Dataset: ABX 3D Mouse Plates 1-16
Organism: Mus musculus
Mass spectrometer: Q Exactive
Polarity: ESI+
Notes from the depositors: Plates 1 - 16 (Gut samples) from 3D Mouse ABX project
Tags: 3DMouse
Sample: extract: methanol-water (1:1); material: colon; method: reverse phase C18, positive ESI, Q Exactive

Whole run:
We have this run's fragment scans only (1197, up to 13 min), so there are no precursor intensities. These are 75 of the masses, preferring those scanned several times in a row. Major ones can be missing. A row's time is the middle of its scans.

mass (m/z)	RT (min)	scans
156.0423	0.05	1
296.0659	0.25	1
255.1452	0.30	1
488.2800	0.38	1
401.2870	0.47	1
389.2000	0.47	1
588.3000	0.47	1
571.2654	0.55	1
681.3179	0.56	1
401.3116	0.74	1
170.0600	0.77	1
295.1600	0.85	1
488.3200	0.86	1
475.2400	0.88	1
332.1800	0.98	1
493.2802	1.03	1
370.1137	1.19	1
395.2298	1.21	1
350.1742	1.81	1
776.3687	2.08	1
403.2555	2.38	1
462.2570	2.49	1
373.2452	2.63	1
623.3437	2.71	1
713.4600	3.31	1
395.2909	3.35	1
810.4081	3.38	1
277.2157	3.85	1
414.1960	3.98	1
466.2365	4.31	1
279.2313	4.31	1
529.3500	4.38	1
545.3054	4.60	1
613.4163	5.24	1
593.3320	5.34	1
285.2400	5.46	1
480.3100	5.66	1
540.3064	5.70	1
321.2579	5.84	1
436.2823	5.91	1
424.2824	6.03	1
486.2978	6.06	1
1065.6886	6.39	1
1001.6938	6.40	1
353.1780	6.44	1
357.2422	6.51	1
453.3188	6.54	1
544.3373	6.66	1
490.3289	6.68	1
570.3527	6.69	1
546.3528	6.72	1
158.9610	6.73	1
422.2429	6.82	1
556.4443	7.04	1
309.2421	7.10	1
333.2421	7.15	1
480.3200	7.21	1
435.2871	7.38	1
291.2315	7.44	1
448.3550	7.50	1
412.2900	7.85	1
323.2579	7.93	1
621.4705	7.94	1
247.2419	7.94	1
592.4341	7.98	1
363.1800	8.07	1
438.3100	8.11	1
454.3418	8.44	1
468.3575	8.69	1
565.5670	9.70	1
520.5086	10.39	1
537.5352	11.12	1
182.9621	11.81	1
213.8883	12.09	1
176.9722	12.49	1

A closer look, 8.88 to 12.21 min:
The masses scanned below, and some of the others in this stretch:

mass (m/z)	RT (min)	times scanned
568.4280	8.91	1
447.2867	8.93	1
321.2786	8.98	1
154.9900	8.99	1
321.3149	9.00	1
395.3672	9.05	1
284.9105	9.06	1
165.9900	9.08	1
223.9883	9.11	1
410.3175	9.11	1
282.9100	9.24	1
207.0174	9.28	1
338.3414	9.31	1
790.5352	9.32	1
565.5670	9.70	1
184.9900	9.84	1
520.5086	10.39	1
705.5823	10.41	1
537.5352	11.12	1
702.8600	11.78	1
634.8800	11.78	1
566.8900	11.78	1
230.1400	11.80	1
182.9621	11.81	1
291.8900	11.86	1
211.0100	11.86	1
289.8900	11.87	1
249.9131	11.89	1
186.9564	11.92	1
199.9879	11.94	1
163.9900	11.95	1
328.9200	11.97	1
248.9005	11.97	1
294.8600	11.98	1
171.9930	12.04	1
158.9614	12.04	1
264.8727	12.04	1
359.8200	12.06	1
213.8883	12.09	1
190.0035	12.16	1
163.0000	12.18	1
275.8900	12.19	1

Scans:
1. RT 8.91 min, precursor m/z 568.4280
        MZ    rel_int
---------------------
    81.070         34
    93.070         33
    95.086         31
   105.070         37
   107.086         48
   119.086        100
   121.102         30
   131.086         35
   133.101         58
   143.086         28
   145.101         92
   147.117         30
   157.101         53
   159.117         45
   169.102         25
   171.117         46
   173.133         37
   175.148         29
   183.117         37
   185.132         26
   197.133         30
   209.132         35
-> Fragments with one fitting formula: 173.133 C13H17+, 171.117 C13H15+, 169.102 C13H13+, 159.117 C12H15+, 157.101 C12H13+, 147.117 C11H15+, 145.101 C11H13+, 143.086 C11H11+, 133.101 C10H13+, 131.086 C10H11+, 121.102 C9H13+, 119.086 C9H11+, 107.086 C8H11+, 105.070 C8H9+, 95.086 C7H11+, 93.070 C7H9+, 81.070 C6H9+. Tentative formulas, best first: C36H59NO2P+, score 0.16. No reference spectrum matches.

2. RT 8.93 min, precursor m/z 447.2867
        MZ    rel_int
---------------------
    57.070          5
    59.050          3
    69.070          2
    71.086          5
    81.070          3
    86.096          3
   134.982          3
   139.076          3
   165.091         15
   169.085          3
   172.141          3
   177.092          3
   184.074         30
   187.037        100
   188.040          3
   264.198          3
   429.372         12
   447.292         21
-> C28H40NaO3+; most likely C28H40O3 as [M+Na]+. No structure assigned. Estimated probability 0.83.
Assigned peaks: 57.070 C4H9+; 71.086 C5H11+; 165.091 C10H13O2+; 187.037 C9H8NaO3+; 447.292 C28H40NaO3+ (precursor)

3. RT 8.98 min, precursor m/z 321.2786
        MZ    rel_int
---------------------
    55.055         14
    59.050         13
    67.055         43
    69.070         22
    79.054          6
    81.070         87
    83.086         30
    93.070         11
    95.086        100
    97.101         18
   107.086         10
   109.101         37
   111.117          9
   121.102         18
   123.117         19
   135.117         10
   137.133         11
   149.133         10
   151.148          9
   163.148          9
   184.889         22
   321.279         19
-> A weak lead: FA 20:2;O methyl ester, C21H38O3, [M+H-H2O]+. Estimated probability 0.85.
Assigned peaks: 55.055 C4H7+; 59.050 C3H7O+; 67.055 C5H7+; 69.070 C5H9+; 79.054 C6H7+; 81.070 C6H9+; 83.086 C6H11+; 93.070 C7H9+; 95.086 C7H11+; 97.101 C7H13+; 107.086 C8H11+; 109.101 C8H13+; 111.117 C8H15+; 121.102 C9H13+; 123.117 C9H15+; 135.117 C10H15+; 137.133 C10H17+; 149.133 C11H17+; 151.148 C11H19+; 163.148 C12H19+; 321.279 C21H37O2+ (precursor)

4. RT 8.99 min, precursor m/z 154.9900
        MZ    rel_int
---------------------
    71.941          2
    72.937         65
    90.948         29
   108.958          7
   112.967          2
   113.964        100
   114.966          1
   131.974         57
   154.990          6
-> Likely inorganic or metal-containing ion. Estimated probability 0.80.

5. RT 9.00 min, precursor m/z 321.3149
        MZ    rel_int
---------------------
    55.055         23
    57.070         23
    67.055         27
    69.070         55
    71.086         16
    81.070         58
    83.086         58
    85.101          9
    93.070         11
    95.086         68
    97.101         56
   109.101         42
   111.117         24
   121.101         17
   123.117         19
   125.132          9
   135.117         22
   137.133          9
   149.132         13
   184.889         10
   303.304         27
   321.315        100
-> The ion is C22H41O+. Estimated probability 1.00.
Assigned peaks: 55.055 C4H7+; 57.070 C4H9+; 67.055 C5H7+; 69.070 C5H9+; 71.086 C5H11+; 81.070 C6H9+; 83.086 C6H11+; 85.101 C6H13+; 93.070 C7H9+; 95.086 C7H11+; 97.101 C7H13+; 109.101 C8H13+; 111.117 C8H15+; 121.101 C9H13+; 123.117 C9H15+; 125.132 C9H17+; 135.117 C10H15+; 137.133 C10H17+; 149.132 C11H17+; 303.304 C22H39+ (loss of H2O); 321.315 C22H41O+ (precursor)

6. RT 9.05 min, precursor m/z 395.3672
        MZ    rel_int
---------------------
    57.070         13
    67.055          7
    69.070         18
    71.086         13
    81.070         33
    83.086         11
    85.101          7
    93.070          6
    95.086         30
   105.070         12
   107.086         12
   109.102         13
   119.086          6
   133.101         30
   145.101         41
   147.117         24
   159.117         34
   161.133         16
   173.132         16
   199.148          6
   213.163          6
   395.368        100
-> C29H47+; most likely C29H50O2 as [M+H-2H2O]+. No structure assigned. Estimated probability 0.86.
Assigned peaks: 57.070 C4H9+; 67.055 C5H7+; 69.070 C5H9+; 71.086 C5H11+; 81.070 C6H9+; 83.086 C6H11+; 85.101 C6H13+; 93.070 C7H9+; 95.086 C7H11+; 105.070 C8H9+; 107.086 C8H11+; 109.102 C8H13+; 119.086 C9H11+; 133.101 C10H13+; 145.101 C11H13+; 147.117 C11H15+; 159.117 C12H15+; 161.133 C12H17+; 173.132 C13H17+; 199.148 C15H19+; 395.368 C29H47+ (precursor)

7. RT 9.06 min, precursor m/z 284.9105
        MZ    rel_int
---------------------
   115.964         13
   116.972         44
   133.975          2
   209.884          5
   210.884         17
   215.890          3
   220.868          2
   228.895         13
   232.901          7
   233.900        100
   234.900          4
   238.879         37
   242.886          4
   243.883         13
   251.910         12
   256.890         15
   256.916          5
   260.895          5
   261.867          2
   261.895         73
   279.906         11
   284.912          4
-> Likely inorganic or metal-containing ion. Estimated probability 0.80.

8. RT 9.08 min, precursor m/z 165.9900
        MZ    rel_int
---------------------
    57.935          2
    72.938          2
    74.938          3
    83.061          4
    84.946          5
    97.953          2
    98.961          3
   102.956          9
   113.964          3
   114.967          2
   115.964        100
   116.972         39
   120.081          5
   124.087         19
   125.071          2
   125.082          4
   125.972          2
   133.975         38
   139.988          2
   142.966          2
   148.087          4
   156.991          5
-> Likely inorganic or metal-containing ion. Estimated probability 0.80.

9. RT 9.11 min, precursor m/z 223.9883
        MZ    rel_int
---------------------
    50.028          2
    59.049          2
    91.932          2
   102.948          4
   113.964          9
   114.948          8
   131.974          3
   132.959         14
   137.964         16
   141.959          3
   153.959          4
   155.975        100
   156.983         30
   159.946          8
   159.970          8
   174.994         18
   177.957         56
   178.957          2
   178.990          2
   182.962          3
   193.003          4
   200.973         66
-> Likely inorganic or metal-containing ion. Estimated probability 0.80.

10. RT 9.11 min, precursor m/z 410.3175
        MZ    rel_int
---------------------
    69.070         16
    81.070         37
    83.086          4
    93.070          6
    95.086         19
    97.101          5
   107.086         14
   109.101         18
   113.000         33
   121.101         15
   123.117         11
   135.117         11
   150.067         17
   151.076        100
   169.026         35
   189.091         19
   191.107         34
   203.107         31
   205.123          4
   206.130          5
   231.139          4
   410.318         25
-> Fragments with one fitting formula: 135.117 C10H15+, 123.117 C9H15+, 121.101 C9H13+, 109.101 C8H13+, 107.086 C8H11+, 95.086 C7H11+, 93.070 C7H9+, 81.070 C6H9+, 69.070 C5H9+. No confident formula. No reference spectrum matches.

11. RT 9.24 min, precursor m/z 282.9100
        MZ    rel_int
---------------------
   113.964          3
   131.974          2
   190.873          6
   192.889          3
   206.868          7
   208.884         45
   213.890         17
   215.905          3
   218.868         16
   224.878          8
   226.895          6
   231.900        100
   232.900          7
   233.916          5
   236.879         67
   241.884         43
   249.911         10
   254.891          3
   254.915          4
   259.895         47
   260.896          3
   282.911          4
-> Likely inorganic or metal-containing ion. Estimated probability 0.80.

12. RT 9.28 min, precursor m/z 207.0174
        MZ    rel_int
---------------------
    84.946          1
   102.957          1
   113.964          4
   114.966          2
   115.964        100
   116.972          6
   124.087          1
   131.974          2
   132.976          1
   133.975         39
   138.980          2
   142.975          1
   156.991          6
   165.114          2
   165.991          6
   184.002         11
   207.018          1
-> Likely inorganic or metal-containing ion. A better scan would help confirm this. Estimated probability 0.78.

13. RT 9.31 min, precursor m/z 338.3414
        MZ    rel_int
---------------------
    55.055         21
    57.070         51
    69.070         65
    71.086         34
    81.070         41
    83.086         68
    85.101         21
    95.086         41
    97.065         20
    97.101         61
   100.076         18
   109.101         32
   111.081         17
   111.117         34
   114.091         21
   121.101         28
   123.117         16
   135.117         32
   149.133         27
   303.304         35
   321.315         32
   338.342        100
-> C22H44NO+; most likely C22H43NO as [M+H]+. No structure assigned. Estimated probability 0.95. Class: Fatty Acyls.
Assigned peaks: 55.055 C4H7+; 57.070 C4H9+; 69.070 C5H9+; 71.086 C5H11+; 81.070 C6H9+; 83.086 C6H11+; 85.101 C6H13+; 95.086 C7H11+; 97.065 C6H9O+; 97.101 C7H13+; 100.076 C5H10NO+; 109.101 C8H13+; 111.081 C7H11O+; 111.117 C8H15+; 114.091 C6H12NO+; 121.101 C9H13+; 123.117 C9H15+; 135.117 C10H15+; 149.133 C11H17+; 303.304 C22H39+ (loss of H2O + NH3); 321.315 C22H41O+ (loss of NH3); 338.342 C22H44NO+ (precursor)

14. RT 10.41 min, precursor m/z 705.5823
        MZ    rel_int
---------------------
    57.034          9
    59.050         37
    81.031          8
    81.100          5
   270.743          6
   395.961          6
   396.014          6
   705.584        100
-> Fragments with one fitting formula: 59.050 C3H7O+, 57.034 C3H5O+. Tentative formulas, best first: C47H77O4+, score 0.34. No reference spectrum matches.

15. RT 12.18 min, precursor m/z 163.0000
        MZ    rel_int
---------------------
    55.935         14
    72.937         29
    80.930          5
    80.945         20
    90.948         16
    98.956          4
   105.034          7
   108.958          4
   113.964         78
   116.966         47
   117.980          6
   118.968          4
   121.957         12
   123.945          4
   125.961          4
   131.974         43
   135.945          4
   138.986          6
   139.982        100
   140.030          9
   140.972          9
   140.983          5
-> Likely inorganic or metal-containing ion. Estimated probability 0.80.

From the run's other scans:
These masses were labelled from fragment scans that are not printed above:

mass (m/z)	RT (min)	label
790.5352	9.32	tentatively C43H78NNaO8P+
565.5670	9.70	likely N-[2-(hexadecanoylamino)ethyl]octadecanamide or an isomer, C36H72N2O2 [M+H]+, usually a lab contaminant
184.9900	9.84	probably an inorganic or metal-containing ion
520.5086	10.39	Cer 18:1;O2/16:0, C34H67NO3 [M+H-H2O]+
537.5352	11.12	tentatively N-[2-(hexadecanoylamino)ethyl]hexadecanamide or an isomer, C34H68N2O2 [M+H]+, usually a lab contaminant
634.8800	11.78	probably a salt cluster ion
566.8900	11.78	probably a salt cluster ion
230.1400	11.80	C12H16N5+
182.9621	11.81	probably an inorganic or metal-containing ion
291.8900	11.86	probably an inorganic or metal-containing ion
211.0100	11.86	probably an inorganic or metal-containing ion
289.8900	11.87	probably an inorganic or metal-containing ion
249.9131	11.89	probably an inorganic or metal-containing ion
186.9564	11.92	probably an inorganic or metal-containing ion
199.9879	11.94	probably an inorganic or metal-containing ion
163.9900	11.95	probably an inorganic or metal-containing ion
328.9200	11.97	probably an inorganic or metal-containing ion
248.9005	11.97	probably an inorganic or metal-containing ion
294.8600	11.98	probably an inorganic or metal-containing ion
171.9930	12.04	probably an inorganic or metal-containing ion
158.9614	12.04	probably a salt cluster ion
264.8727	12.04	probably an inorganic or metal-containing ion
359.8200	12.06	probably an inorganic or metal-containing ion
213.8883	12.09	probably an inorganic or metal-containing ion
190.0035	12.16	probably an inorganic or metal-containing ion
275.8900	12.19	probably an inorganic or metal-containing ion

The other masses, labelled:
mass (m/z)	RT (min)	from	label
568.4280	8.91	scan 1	unlabelled
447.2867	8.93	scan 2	probably C28H40O3 [M+Na]+
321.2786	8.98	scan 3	tentatively FA 20:2;O methyl ester, C21H38O3 [M+H-H2O]+
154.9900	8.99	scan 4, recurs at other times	probably an inorganic or metal-containing ion (perhaps background, or a peak's tail)
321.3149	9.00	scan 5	C22H41O+
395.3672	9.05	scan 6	probably C29H50O2 [M+H-2H2O]+
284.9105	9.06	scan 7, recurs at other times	probably an inorganic or metal-containing ion (perhaps background, or a peak's tail)
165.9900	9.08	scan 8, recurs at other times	probably an inorganic or metal-containing ion (perhaps background, or a peak's tail)
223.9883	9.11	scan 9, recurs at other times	probably an inorganic or metal-containing ion (perhaps background, or a peak's tail)
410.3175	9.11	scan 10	unlabelled
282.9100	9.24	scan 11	probably an inorganic or metal-containing ion
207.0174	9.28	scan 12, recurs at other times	probably an inorganic or metal-containing ion (perhaps background, or a peak's tail)
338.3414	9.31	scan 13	probably C22H43NO [M+H]+
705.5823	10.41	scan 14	unlabelled
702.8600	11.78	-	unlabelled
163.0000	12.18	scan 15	probably an inorganic or metal-containing ion